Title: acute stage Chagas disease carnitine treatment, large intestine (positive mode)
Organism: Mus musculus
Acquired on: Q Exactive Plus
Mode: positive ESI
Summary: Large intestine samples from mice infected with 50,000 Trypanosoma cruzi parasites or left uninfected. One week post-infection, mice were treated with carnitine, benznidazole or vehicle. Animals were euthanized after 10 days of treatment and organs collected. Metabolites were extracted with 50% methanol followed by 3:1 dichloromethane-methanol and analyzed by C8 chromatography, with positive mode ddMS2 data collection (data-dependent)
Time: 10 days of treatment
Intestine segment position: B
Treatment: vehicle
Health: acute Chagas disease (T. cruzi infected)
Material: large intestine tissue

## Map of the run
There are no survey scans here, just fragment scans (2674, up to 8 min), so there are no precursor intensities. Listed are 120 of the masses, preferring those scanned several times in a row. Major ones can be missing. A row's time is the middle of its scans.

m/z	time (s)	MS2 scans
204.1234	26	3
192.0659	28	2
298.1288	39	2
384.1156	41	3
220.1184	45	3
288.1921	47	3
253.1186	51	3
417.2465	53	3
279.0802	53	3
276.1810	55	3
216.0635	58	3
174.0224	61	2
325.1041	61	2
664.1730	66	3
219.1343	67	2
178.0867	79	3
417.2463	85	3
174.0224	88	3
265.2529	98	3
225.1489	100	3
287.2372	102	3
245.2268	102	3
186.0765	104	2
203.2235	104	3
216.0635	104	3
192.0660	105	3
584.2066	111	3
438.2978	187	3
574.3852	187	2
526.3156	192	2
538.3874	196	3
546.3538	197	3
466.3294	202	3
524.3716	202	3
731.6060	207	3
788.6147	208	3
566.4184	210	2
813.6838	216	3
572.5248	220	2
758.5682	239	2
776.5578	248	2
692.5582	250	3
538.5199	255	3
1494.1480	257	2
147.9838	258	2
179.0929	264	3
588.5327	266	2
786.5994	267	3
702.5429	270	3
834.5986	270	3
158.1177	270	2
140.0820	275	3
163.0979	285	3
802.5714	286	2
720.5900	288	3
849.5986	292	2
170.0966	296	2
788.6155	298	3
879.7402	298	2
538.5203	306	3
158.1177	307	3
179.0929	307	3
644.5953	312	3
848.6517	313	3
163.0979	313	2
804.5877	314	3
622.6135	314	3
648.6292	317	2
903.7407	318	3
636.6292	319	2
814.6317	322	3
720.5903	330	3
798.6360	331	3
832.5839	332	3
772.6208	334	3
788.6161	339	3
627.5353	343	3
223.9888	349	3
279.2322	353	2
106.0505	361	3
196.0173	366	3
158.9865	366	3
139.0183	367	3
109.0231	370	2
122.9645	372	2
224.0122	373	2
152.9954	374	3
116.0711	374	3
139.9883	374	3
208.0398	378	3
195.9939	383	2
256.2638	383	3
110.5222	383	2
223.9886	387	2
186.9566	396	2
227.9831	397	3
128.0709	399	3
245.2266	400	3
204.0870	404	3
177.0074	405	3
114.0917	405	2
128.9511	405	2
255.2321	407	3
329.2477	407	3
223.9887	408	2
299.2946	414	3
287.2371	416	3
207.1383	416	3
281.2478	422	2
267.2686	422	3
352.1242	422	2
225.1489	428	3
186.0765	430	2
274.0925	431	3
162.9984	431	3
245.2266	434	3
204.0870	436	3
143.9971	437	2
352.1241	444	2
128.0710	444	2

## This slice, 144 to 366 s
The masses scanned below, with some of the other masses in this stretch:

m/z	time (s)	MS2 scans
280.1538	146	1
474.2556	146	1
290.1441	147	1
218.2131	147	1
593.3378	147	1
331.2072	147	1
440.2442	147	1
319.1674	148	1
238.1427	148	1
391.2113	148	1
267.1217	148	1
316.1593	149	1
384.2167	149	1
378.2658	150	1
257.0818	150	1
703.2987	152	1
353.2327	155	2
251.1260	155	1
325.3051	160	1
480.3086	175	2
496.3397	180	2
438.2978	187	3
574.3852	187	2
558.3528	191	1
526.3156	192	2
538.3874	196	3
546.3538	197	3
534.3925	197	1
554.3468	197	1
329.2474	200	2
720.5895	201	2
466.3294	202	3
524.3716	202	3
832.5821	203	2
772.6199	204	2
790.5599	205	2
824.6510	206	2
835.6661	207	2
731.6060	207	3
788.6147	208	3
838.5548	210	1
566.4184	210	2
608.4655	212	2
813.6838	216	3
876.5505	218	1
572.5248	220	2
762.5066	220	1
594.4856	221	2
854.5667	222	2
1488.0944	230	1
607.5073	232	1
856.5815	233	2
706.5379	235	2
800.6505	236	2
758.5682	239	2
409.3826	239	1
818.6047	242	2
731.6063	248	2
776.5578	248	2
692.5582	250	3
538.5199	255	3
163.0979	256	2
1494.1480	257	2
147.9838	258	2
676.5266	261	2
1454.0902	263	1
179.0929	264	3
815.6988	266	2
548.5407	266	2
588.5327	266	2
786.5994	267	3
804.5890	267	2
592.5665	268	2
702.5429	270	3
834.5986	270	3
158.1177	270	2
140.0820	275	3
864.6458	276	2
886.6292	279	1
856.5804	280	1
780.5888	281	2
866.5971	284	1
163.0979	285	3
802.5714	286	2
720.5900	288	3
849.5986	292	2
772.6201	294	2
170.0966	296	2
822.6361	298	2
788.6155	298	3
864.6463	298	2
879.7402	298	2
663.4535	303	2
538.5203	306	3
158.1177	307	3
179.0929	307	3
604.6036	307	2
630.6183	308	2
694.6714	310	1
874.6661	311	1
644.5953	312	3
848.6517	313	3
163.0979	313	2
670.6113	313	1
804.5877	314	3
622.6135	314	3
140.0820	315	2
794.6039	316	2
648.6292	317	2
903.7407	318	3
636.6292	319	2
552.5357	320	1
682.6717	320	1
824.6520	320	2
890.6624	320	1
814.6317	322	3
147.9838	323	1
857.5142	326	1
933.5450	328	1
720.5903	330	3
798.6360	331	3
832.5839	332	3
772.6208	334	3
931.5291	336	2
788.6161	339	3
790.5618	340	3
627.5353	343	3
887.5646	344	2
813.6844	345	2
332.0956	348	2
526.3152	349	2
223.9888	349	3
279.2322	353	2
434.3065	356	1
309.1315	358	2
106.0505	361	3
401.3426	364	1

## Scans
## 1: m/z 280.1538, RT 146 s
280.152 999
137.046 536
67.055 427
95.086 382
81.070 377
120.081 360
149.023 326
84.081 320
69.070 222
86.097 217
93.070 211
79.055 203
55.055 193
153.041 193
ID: Low-mass fragments fit 120.081 C8H10N+, 95.086 C7H11+, 93.070 C7H9+, 86.097 C5H12N+, 84.081 C5H10N+, 81.070 C6H9+, 79.055 C6H7+, 69.070 C5H9+, 67.055 C5H7+, 55.055 C4H7+. Possible markers: 120.081 (phenylalanine immonium), 86.097 (leucine or isoleucine immonium), 84.081 (lysine or pipecolate immonium). No formula scored well. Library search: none.

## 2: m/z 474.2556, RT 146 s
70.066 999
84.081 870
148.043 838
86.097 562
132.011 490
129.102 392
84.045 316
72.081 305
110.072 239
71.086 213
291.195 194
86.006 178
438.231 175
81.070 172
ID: Ion C23H40NO7S+, likely [M+H]+ of C23H39NO7S; structure open. (p = 0.71).
Peak assignments:
- 438.231 C23H36NO5S+ loss of 2 H2O
- 291.195 C18H27O3+
- 148.043 C5H10NO2S+
- 132.011 C4H6NO2S+
- 86.097 C5H12N+
- 86.006 C3H4NS+
- 84.081 C5H10N+
- 84.045 C4H6NO+
- 81.070 C6H9+
- 72.081 C4H10N+
- 71.086 C5H11+
- 70.066 C4H8N+

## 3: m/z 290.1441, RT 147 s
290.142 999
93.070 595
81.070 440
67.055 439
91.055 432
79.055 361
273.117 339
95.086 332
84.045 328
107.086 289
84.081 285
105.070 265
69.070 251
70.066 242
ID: Tentative composition C13H24NO4S+. (p = 0.64).
Peak assignments:
- 290.142 C13H24NO4S+ (precursor)
- 273.117 C13H21O4S+ loss of NH3
- 107.086 C8H11+
- 105.070 C8H9+
- 95.086 C7H11+
- 93.070 C7H9+
- 91.055 C7H7+
- 84.081 C5H10N+
- 84.045 C4H6NO+
- 81.070 C6H9+
- 79.055 C6H7+
- 70.066 C4H8N+
- 69.070 C5H9+
- 67.055 C5H7+

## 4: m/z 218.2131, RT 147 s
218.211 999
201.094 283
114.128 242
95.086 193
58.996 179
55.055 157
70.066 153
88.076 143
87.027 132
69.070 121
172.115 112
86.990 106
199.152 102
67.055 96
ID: Low-mass fragments fit 114.128 C7H16N+, 88.076 C4H10NO+. No formula scored well. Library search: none.

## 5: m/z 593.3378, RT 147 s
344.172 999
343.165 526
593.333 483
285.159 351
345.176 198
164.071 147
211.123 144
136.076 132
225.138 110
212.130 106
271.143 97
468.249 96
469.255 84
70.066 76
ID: Low-mass fragments fit 70.066 C4H8N+. No formula scored well. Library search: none.

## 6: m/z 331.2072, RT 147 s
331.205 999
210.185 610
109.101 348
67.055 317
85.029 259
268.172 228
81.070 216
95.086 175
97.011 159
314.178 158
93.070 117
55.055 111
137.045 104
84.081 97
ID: Low-mass fragments fit 109.101 C8H13+, 95.086 C7H11+, 93.070 C7H9+, 85.029 C4H5O2+, 84.081 C5H10N+, 81.070 C6H9+, 67.055 C5H7+, 55.055 C4H7+. Possible markers: 84.081 (lysine or pipecolate immonium). No formula scored well. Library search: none.

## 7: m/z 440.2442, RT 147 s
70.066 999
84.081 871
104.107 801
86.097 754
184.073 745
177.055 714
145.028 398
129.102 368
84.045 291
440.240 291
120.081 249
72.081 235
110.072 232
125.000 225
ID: Low-mass fragments fit 120.081 C8H10N+, 110.072 C5H8N3+, 104.107 C5H14NO+, 86.097 C5H12N+, 84.081 C5H10N+, 84.045 C4H6NO+, 72.081 C4H10N+, 70.066 C4H8N+. Possible markers: 120.081 (phenylalanine immonium), 110.072 (histidine immonium), 104.107 (choline). No formula scored well. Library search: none.

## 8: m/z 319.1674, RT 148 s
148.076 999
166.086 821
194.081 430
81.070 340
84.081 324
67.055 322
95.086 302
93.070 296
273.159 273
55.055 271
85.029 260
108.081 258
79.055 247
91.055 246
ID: Low-mass fragments fit 108.081 C7H10N+, 95.086 C7H11+, 93.070 C7H9+, 91.055 C7H7+, 85.029 C4H5O2+, 84.081 C5H10N+, 81.070 C6H9+, 79.055 C6H7+, 67.055 C5H7+, 55.055 C4H7+. Possible markers: 91.055 (benzyl or tropylium), 84.081 (lysine or pipecolate immonium). Formula candidates: C14H27N2O4S+ 0.09. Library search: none.

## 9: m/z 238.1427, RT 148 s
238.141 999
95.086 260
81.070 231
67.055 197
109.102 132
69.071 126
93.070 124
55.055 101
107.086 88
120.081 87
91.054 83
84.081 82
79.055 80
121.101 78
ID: Low-mass fragments fit 121.101 C9H13+, 120.081 C8H10N+, 109.102 C8H13+, 107.086 C8H11+, 95.086 C7H11+, 93.070 C7H9+, 91.054 C7H7+, 84.081 C5H10N+, 81.070 C6H9+, 79.055 C6H7+, 69.071 C5H9+, 67.055 C5H7+, 55.055 C4H7+. Possible markers: 120.081 (phenylalanine immonium), 91.054 (benzyl or tropylium), 84.081 (lysine or pipecolate immonium). Formula candidates: C13H20NO3+ 0.39. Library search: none.

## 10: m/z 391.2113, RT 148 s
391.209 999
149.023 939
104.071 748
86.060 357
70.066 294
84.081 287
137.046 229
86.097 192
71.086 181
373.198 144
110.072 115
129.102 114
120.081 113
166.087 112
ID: Low-mass fragments fit 120.081 C8H10N+, 110.072 C5H8N3+, 104.071 C4H10NO2+, 86.097 C5H12N+, 86.060 C4H8NO+, 84.081 C5H10N+, 71.086 C5H11+, 70.066 C4H8N+. Possible markers: 86.097 (leucine or isoleucine immonium), 84.081 (lysine or pipecolate immonium), 70.066 (proline immonium). No formula scored well. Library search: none.

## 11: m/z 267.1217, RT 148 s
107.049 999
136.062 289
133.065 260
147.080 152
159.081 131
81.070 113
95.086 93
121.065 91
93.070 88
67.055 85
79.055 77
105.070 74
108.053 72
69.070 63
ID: Tentative composition C12H20NaO5+. This spectrum alone may not be enough to confirm it. (p = 0.58).
Peak assignments:
- 159.081 C11H11O+
- 147.080 C10H11O+
- 133.065 C9H9O+
- 121.065 C8H9O+
- 107.049 C7H7O+
- 105.070 C8H9+
- 95.086 C7H11+
- 93.070 C7H9+
- 81.070 C6H9+
- 79.055 C6H7+
- 69.070 C5H9+
- 67.055 C5H7+

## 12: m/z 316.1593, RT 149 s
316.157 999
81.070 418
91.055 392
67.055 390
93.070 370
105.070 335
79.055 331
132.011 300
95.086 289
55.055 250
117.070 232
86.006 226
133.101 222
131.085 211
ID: Low-mass fragments fit 133.101 C10H13+, 131.085 C10H11+, 117.070 C9H9+, 105.070 C8H9+, 95.086 C7H11+, 93.070 C7H9+, 91.055 C7H7+, 81.070 C6H9+, 79.055 C6H7+, 67.055 C5H7+, 55.055 C4H7+. Possible markers: 91.055 (benzyl or tropylium). Formula candidates: C15H26NO4S+ 0.47; C11H26NO9+ 0.43. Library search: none.

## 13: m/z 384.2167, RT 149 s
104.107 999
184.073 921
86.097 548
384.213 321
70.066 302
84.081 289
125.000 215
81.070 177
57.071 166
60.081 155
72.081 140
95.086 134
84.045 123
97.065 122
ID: A weak lead: LPC 8:0, C16H34NO7P, [M+H]+. (p = 0.55).
Peak assignments:
- 384.213 C16H35NO7P+ (precursor)
- 184.073 C5H15NO4P+
- 125.000 C2H6O4P+
- 104.107 C5H14NO+
- 97.065 C6H9O+
- 95.086 C7H11+
- 86.097 C5H12N+
- 84.081 C5H10N+
- 84.045 C4H6NO+
- 81.070 C6H9+
- 72.081 C4H10N+
- 70.066 C4H8N+
- 60.081 C3H10N+
- 57.071 C4H9+

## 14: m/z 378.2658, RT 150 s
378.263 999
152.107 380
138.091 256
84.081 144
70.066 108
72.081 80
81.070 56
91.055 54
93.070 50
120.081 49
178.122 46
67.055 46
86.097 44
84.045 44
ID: Formula candidates: C22H36NO4+ 0.79. Under C22H36NO4+: peaks explained: 178.122 C11H16NO+, 152.107 C9H14NO+, 138.091 C8H12NO+, 120.081 C8H10N+, 93.070 C7H9+, 91.055 C7H7+, 86.097 C5H12N+, 84.081 C5H10N+, 84.045 C4H6NO+, 81.070 C6H9+, 72.081 C4H10N+, 70.066 C4H8N+, 67.055 C5H7+. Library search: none.

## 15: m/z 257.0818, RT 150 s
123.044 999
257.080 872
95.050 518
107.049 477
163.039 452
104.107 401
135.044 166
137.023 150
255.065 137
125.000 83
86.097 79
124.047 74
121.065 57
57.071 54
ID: Likely Dihydrodaidzein, O=C1c2ccc(O)cc2OCC1c1ccc(O)cc1 (C15H12O4, [M+H]+). (p = 0.83). Class: Isoflavonoids.
Candidates for C15H12O4 [M+H]+, with the chance of each:
- Dihydrodaidzein, O=C1c2ccc(O)cc2OCC1c1ccc(O)cc1, p=0.83
- 4,6-dihydroxy-2-(4-hydroxyphenyl)-2,3-dihydroinden-1-one, O=C1c2cc(O)cc(O)c2CC1c1ccc(O)cc1, p=0.03
- other, p=0.14
Peak assignments:
- 257.080 C15H13O4+ (precursor)
- 163.039 C9H7O3+ (piece *C1COc2cc(O)ccc2C1=O)
- 137.023 C7H5O3+
- 135.044 C8H7O2+
- 123.044 C7H7O2+
- 121.065 C8H9O+
- 107.049 C7H7O+
- 95.050 C6H7O+ (piece *c1ccc(O)cc1)

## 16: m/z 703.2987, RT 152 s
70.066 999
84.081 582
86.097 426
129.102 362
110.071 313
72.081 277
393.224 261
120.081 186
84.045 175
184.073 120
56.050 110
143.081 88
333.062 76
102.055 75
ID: Low-mass fragments fit 143.081 C6H11N2O2+, 120.081 C8H10N+, 110.071 C5H8N3+, 102.055 C4H8NO2+, 86.097 C5H12N+, 84.081 C5H10N+, 84.045 C4H6NO+, 72.081 C4H10N+, 70.066 C4H8N+, 56.050 C3H6N+. Possible markers: 120.081 (phenylalanine immonium), 110.071 (histidine immonium), 84.081 (lysine or pipecolate immonium). No formula scored well. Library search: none.

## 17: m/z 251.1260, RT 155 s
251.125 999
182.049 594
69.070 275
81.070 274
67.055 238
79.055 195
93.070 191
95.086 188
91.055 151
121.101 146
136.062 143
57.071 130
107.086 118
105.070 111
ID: Low-mass fragments fit 121.101 C9H13+, 107.086 C8H11+, 95.086 C7H11+, 93.070 C7H9+, 81.070 C6H9+, 79.055 C6H7+, 69.070 C5H9+, 67.055 C5H7+, 57.071 C4H9+. No formula scored well. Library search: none.

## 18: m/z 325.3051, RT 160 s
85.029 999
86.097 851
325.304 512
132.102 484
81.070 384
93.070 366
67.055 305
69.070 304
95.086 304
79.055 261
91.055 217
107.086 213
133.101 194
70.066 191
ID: Low-mass fragments fit 107.086 C8H11+, 95.086 C7H11+, 93.070 C7H9+, 91.055 C7H7+, 86.097 C5H12N+, 85.029 C4H5O2+, 81.070 C6H9+, 79.055 C6H7+, 70.066 C4H8N+, 69.070 C5H9+, 67.055 C5H7+. Possible markers: 91.055 (benzyl or tropylium), 86.097 (leucine or isoleucine immonium), 70.066 (proline immonium). No formula scored well. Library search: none.

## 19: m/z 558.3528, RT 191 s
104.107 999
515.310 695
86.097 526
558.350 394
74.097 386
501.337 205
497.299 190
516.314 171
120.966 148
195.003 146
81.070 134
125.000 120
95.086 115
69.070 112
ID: Ion C27H54NNaO7P+, likely [M+Na]+ of C27H54NO7P; structure open. (p = 0.98). Class: Glycerophospholipids.
Peak assignments:
- 558.350 C27H54NNaO7P+ (precursor)
- 515.310 C25H49NaO7P+ loss of C2H5N
- 501.337 C27H50O6P+
- 497.299 C25H47NaO6P+ loss of C2H7NO
- 195.003 C3H9NaO6P+
- 104.107 C5H14NO+
- 95.086 C7H11+
- 86.097 C5H12N+
- 81.070 C6H9+
- 74.097 C4H12N+
- 69.070 C5H9+

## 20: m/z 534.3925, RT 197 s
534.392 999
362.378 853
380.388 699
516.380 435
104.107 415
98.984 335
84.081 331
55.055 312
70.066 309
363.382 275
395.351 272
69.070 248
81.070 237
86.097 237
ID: A weak lead: LPC O-20:2, C28H56NO6P, [M+H]+. (p = 0.70).
Peak assignments:
- 534.392 C28H57NO6P+ (precursor)
- 516.380 C28H55NO5P+ loss of H2O
- 362.378 C25H48N+
- 104.107 C5H14NO+
- 98.984 H4O4P+
- 86.097 C5H12N+
- 84.081 C5H10N+
- 81.070 C6H9+
- 70.066 C4H8N+
- 69.070 C5H9+
- 55.055 C4H7+

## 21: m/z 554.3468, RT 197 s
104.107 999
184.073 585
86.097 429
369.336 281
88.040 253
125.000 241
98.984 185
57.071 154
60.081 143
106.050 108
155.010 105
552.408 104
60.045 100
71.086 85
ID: A weak lead: LPS 20:0, C26H52NO9P, [M+H]+. (p = 0.68).
Peak assignments:
- 369.336 C23H45O3+
- 184.073 C5H15NO4P+
- 155.010 C3H8O5P+
- 125.000 C2H6O4P+
- 106.050 C3H8NO3+
- 104.107 C5H14NO+
- 98.984 H4O4P+
- 88.040 C3H6NO2+
- 86.097 C5H12N+
- 71.086 C5H11+
- 60.081 C3H10N+
- 60.045 C2H6NO+
- 57.071 C4H9+

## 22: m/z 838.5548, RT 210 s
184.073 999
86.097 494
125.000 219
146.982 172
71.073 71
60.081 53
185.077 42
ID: Low-mass fragments fit 86.097 C5H12N+, 60.081 C3H10N+. No formula scored well. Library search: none.

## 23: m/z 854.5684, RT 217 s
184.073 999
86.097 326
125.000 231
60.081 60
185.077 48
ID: phosphatidylcholine; PC 42:10; C50H80NO8P; [M+H]+.
Peak assignments:
- 184.073 C5H15NO4P+
- 125.000 C2H6O4P+
- 86.097 C5H12N+
- 60.081 C3H10N+

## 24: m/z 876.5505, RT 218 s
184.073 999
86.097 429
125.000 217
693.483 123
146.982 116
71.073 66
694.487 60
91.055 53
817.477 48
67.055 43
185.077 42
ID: Comes out with scan 23, and the two masses fit one molecule, C50H80NO8P, as [M+H]+ there and [M+Na]+ here. The ion is then C50H80NNaO8P+.
Peak assignments:
- 817.477 C47H71NaO8P+ loss of C3H9N
- 146.982 C2H5NaO4P+
- 91.055 C7H7+
- 86.097 C5H12N+
- 67.055 C5H7+

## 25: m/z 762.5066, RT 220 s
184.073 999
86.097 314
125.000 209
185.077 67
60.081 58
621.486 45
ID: Tentative composition C41H74NNaO8P+. (p = 0.78). Class: Glycerophospholipids.
Peak assignments:
- 621.486 C39H66NaO4+
- 86.097 C5H12N+
- 60.081 C3H10N+

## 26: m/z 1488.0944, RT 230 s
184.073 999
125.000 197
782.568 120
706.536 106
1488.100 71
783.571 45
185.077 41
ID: Tentative composition C82H157N2O16P2+.
Peak assignments:
- 1488.100 C82H157N2O16P2+ (precursor)
- 184.073 C5H15NO4P+
- 125.000 C2H6O4P+

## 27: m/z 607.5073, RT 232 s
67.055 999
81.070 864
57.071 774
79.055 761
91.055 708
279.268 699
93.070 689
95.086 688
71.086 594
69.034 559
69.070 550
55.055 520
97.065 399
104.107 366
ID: Low-mass fragments fit 104.107 C5H14NO+, 97.065 C6H9O+, 95.086 C7H11+, 93.070 C7H9+, 91.055 C7H7+, 81.070 C6H9+, 79.055 C6H7+, 71.086 C5H11+, 69.070 C5H9+, 69.034 C4H5O+, 67.055 C5H7+, 57.071 C4H9+, 55.055 C4H7+. Possible markers: 104.107 (choline), 91.055 (benzyl or tropylium). Formula candidates: C36H67N2O5+ 0.12. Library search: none.

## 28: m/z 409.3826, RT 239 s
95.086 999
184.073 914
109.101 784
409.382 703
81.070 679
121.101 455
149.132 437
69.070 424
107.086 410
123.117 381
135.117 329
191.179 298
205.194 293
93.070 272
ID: Low-mass fragments fit 149.132 C11H17+, 135.117 C10H15+, 123.117 C9H15+, 121.101 C9H13+, 109.101 C8H13+, 107.086 C8H11+, 95.086 C7H11+, 93.070 C7H9+, 81.070 C6H9+, 69.070 C5H9+. No formula scored well. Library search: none.

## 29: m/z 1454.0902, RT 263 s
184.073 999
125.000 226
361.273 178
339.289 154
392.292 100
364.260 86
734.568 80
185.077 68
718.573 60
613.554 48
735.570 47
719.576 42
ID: Likely the lipid PC O-32:2 (C40H78NO7P, [2M+Na]+). This ion alone may not settle the call. (p = 0.80)

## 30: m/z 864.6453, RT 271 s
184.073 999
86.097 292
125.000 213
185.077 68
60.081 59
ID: Fragments are those of a phosphatidylcholine. Mass fits PC 42:5, C50H90NO8P, as [M+H]+. Only the total of carbons and double bonds is known.
Peak assignments:
- 184.073 C5H15NO4P+
- 125.000 C2H6O4P+
- 86.097 C5H12N+
- 60.081 C3H10N+

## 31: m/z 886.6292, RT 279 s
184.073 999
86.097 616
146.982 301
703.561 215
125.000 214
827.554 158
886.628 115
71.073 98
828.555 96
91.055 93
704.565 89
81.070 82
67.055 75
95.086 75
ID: Appears at about the same time as scan 30, and the two masses fit one molecule, C50H90NO8P, as [M+H]+ there and [M+Na]+ here. That would make the ion C50H90NNaO8P+.
Peak assignments:
- 886.628 C50H90NNaO8P+ (precursor)
- 828.555 C46H80NNaO8P+ loss of C4H10
- 827.554 C47H81NaO8P+ loss of C3H9N
- 146.982 C2H5NaO4P+
- 95.086 C7H11+
- 91.055 C7H7+
- 86.097 C5H12N+
- 81.070 C6H9+
- 67.055 C5H7+

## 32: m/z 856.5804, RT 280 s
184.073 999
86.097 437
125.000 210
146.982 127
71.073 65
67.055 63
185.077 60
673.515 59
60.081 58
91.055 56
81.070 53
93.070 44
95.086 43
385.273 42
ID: Tentative composition C48H84NNaO8P+. (p = 0.87). Class: Glycerophospholipids. This ion alone may not settle the call.
Peak assignments:
- 146.982 C2H5NaO4P+
- 95.086 C7H11+
- 93.070 C7H9+
- 91.055 C7H7+
- 86.097 C5H12N+
- 81.070 C6H9+
- 67.055 C5H7+
- 60.081 C3H10N+

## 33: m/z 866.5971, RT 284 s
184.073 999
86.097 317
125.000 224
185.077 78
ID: A weak lead: PC 40:6;O2, C48H84NO10P, [M+H]+. (p = 0.70).
Peak assignments:
- 184.073 C5H15NO4P+
- 125.000 C2H6O4P+
- 86.097 C5H12N+

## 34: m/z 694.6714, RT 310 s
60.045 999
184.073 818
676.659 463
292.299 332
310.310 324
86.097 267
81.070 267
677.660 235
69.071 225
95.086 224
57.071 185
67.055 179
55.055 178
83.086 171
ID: Low-mass fragments fit 95.086 C7H11+, 86.097 C5H12N+, 83.086 C6H11+, 81.070 C6H9+, 69.071 C5H9+, 67.055 C5H7+, 60.045 C2H6NO+, 57.071 C4H9+, 55.055 C4H7+. No formula scored well. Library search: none.

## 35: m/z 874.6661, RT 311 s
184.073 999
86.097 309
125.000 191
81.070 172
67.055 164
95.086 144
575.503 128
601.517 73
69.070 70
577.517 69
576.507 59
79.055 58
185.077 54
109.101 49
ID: Low-mass fragments fit 95.086 C7H11+, 86.097 C5H12N+, 81.070 C6H9+, 79.055 C6H7+, 69.070 C5H9+, 67.055 C5H7+. No formula scored well. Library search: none.

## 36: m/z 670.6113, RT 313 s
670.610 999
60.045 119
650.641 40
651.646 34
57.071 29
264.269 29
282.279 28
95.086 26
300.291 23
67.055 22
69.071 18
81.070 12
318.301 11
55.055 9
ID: [M+Na]+ of Cer 42:2;O2, C42H81NO3. This ion alone may not settle the call. (p = 0.92).
Peak assignments:
- 670.610 C42H81NNaO3+ (precursor)
- 318.301 C18H40NO3+
- 300.291 C18H38NO2+
- 282.279 C18H36NO+
- 264.269 C18H34N+
- 95.086 C7H11+
- 81.070 C6H9+
- 69.071 C5H9+
- 67.055 C5H7+
- 60.045 C2H6NO+
- 57.071 C4H9+
- 55.055 C4H7+

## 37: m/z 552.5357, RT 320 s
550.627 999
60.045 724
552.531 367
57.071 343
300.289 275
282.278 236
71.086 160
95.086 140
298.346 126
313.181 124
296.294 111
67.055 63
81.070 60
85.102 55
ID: Tentative composition C35H70NO3+. (p = 0.67).
Peak assignments:
- 552.531 C35H70NO3+ (precursor)
- 298.346 C20H44N+
- 296.294 C19H38NO+
- 282.278 C18H36NO+
- 95.086 C7H11+
- 85.102 C6H13+
- 81.070 C6H9+
- 71.086 C5H11+
- 67.055 C5H7+
- 60.045 C2H6NO+
- 57.071 C4H9+

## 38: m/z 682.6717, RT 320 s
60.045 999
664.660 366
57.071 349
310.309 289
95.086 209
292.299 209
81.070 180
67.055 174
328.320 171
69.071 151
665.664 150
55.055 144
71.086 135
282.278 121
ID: A weak lead: Cer 43:0;O3, C43H87NO4, [M+H]+. (p = 0.54).
Peak assignments:
- 664.660 C43H86NO3+ loss of H2O
- 95.086 C7H11+
- 81.070 C6H9+
- 71.086 C5H11+
- 69.071 C5H9+
- 67.055 C5H7+
- 60.045 C2H6NO+
- 57.071 C4H9+
- 55.055 C4H7+

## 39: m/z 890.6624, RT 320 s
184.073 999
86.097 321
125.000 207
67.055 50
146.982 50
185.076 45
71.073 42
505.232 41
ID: Tentative composition C50H94NNaO8P+. This ion alone may not settle the call. (p = 0.88).
Peak assignments:
- 146.982 C2H5NaO4P+
- 86.097 C5H12N+
- 67.055 C5H7+

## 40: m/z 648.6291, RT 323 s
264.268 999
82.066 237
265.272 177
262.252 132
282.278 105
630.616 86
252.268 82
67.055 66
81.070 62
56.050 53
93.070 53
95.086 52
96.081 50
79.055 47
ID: Elutes with scan 36, and together they fit one molecule, C42H81NO3, as [M+Na]+ there and [M+H]+ here. [M+H]+ of Cer 18:1;O2/24:1, C42H81NO3 (rule-based lipid annotation).
Peak assignments:
- 282.278 C18H36NO+
- 264.268 C18H34N+
- 262.252 C18H32N+
- 252.268 C17H34N+
- 96.081 C6H10N+
- 95.086 C7H11+
- 93.070 C7H9+
- 82.066 C5H8N+
- 81.070 C6H9+
- 79.055 C6H7+
- 67.055 C5H7+
- 56.050 C3H6N+

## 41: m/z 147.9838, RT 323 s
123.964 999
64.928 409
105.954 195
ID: Reads as inorganic or metal-containing ion. (p = 0.80)

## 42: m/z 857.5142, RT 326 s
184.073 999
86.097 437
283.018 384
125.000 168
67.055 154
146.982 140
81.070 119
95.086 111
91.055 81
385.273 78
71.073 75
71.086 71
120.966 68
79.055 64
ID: Low-mass fragments fit 95.086 C7H11+, 91.055 C7H7+, 86.097 C5H12N+, 81.070 C6H9+, 79.055 C6H7+, 71.086 C5H11+, 67.055 C5H7+. No formula scored well. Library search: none.

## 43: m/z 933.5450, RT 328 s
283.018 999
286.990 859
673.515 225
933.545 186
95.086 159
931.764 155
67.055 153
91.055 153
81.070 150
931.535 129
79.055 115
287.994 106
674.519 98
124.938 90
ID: Ion C49H83NaO13P+, likely [M+Na]+ of C49H83O13P; structure open. (p = 0.76). Class: Glycerophospholipids.
Peak assignments:
- 933.545 C49H83NaO13P+ (precursor)
- 283.018 C6H13NaO9P+
- 95.086 C7H11+
- 91.055 C7H7+
- 81.070 C6H9+
- 79.055 C6H7+
- 67.055 C5H7+

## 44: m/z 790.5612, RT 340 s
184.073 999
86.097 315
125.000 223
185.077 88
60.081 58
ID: A weak lead: PC 34:2;O2, C42H80NO10P, [M+H]+. (p = 0.63).
Peak assignments:
- 184.073 C5H15NO4P+
- 125.000 C2H6O4P+
- 86.097 C5H12N+
- 60.081 C3H10N+

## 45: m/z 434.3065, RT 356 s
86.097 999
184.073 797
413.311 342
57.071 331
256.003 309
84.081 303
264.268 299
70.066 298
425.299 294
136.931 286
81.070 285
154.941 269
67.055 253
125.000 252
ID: Low-mass fragments fit 86.097 C5H12N+, 84.081 C5H10N+, 81.070 C6H9+, 70.066 C4H8N+, 67.055 C5H7+, 57.071 C4H9+. Possible markers: 84.081 (lysine or pipecolate immonium), 70.066 (proline immonium). No formula scored well. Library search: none.

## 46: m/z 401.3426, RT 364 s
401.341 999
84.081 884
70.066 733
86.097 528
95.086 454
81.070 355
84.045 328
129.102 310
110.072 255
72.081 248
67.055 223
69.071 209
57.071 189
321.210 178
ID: Low-mass fragments fit 110.072 C5H8N3+, 95.086 C7H11+, 86.097 C5H12N+, 84.081 C5H10N+, 84.045 C4H6NO+, 81.070 C6H9+, 72.081 C4H10N+, 70.066 C4H8N+, 69.071 C5H9+, 67.055 C5H7+, 57.071 C4H9+. Possible markers: 110.072 (histidine immonium), 84.081 (lysine or pipecolate immonium), 84.045 (glutamate or glutamine fragment). No formula scored well. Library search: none.

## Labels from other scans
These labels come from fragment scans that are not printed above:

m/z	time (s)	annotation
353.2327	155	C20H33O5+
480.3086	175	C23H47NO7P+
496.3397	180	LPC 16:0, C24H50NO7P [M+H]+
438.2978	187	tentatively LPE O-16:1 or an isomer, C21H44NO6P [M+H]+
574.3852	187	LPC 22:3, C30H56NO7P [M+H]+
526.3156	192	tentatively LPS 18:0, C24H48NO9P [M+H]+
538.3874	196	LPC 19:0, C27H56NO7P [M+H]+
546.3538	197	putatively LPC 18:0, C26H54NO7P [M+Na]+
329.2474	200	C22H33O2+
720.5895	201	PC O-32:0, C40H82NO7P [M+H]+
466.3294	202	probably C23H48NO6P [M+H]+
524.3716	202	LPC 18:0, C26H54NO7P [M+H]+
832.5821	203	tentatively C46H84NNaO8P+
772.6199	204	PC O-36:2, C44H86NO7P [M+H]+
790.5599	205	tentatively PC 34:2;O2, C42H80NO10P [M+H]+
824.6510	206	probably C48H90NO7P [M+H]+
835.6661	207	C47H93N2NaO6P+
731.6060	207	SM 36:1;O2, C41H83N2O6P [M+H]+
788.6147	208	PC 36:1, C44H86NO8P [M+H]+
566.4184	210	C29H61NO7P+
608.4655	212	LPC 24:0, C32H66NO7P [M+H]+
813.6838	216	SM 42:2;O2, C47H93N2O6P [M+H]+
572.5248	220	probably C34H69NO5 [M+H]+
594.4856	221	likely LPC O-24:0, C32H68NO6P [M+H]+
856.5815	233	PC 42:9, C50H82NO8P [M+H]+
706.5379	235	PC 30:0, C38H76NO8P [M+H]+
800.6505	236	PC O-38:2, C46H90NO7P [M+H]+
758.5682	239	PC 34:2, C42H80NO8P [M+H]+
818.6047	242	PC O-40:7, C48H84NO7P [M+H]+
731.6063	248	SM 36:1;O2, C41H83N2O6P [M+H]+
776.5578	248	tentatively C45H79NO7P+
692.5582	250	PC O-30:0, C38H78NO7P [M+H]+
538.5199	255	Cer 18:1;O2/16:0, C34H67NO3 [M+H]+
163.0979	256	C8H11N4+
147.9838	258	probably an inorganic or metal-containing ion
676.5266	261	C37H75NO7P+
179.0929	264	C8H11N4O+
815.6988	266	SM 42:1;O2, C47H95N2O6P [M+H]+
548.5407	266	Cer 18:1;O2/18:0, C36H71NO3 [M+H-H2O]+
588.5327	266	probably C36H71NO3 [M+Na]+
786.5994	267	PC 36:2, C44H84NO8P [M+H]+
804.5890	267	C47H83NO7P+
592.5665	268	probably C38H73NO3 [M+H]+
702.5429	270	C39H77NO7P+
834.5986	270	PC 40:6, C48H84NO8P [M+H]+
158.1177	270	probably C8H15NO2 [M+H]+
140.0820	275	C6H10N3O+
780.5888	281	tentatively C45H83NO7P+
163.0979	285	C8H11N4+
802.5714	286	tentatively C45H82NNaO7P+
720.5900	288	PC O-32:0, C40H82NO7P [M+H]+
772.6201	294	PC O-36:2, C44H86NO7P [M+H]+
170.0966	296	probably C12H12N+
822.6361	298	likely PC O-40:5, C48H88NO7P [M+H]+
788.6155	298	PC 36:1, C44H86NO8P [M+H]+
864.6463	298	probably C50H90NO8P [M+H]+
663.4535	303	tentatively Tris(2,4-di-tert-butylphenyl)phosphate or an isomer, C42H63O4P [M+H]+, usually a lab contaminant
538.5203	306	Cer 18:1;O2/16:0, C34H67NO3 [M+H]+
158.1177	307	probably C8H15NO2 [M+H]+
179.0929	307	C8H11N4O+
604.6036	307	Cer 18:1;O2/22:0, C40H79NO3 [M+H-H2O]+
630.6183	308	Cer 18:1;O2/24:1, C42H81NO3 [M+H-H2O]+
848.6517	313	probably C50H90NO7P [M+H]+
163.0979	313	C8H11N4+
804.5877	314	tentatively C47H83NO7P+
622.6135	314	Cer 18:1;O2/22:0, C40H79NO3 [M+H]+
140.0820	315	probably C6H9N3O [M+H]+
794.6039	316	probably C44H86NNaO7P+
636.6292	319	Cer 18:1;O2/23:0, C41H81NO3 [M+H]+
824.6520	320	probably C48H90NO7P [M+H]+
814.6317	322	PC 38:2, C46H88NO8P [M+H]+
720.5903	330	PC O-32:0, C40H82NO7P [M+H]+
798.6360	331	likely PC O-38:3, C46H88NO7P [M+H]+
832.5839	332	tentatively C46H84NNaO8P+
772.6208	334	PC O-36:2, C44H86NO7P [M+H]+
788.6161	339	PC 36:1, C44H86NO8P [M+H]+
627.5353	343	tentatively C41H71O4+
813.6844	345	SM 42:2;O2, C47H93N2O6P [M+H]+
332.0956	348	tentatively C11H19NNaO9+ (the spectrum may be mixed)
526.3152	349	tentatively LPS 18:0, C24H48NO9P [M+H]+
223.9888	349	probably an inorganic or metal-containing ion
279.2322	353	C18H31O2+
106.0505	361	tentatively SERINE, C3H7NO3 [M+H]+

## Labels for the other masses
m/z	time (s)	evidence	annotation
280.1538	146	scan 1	unlabelled
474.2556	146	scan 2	probably C23H39NO7S [M+H]+
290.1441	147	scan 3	tentatively C13H24NO4S+
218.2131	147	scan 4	unlabelled
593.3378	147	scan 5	unlabelled
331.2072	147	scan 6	unlabelled
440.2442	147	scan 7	unlabelled
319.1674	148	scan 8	unlabelled
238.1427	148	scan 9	unlabelled
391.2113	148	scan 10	unlabelled
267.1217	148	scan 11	tentatively C12H20NaO5+
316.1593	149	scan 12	unlabelled
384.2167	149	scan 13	tentatively LPC 8:0, C16H34NO7P [M+H]+
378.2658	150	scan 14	unlabelled
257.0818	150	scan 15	likely Dihydrodaidzein, C15H12O4 [M+H]+
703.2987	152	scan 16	unlabelled
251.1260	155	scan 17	unlabelled
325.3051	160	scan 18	unlabelled
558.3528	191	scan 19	probably C27H54NO7P [M+Na]+
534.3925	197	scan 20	tentatively LPC O-20:2, C28H56NO6P [M+H]+
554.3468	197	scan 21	tentatively LPS 20:0, C26H52NO9P [M+H]+
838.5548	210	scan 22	unlabelled
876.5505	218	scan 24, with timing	probably [M+Na]+ of the molecule that gives 854.5667 (PC 42:10)
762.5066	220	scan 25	tentatively C41H74NNaO8P+
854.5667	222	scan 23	PC 42:10, C50H80NO8P [M+H]+
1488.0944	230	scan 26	tentatively C82H157N2O16P2+
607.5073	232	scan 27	unlabelled
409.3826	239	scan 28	unlabelled
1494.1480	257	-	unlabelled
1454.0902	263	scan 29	likely PC O-32:2, C40H78NO7P [2M+Na]+
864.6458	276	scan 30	PC 42:5, C50H90NO8P [M+H]+
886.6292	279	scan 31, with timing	probably [M+Na]+ of the molecule that gives 864.6458 (PC 42:5)
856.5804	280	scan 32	tentatively C48H84NNaO8P+
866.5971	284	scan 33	tentatively PC 40:6;O2, C48H84NO10P [M+H]+
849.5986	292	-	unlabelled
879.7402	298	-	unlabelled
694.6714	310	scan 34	unlabelled
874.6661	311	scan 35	unlabelled
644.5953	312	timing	probably [M+Na]+ of the molecule that gives 622.6135 (Cer 18:1;O2/22:0)
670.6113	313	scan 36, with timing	probably [M+Na]+ of the molecule that gives 648.6292 (Cer 18:1;O2/24:1)
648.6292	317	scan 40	Cer 18:1;O2/24:1, C42H81NO3 [M+H]+
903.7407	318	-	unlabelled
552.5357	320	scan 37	tentatively C35H70NO3+
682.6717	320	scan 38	tentatively Cer 43:0;O3, C43H87NO4 [M+H]+
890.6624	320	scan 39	tentatively C50H94NNaO8P+
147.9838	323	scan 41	probably an inorganic or metal-containing ion
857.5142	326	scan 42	unlabelled
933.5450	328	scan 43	probably C49H83O13P [M+Na]+
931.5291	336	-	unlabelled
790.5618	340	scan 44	tentatively PC 34:2;O2, C42H80NO10P [M+H]+
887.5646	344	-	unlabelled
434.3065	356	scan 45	unlabelled
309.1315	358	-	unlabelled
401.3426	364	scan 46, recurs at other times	unlabelled (perhaps background, or a peak's tail)

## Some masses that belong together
- At 222 s, 2 masses probably come from one molecule, PC 42:10 (C50H80NO8P): 854.5667 [M+H]+ and 876.5505 [M+Na]+.
- At 276 s, 2 masses probably come from one molecule, PC 42:5 (C50H90NO8P): 864.6458 [M+H]+ and 886.6292 [M+Na]+.
- At 314 s, 2 masses probably come from one molecule, Cer 18:1;O2/22:0 (C40H79NO3): 622.6135 [M+H]+ and 644.5953 [M+Na]+.
- At 317 s, 2 masses probably come from one molecule, Cer 18:1;O2/24:1 (C42H81NO3): 648.6292 [M+H]+ and 670.6113 [M+Na]+.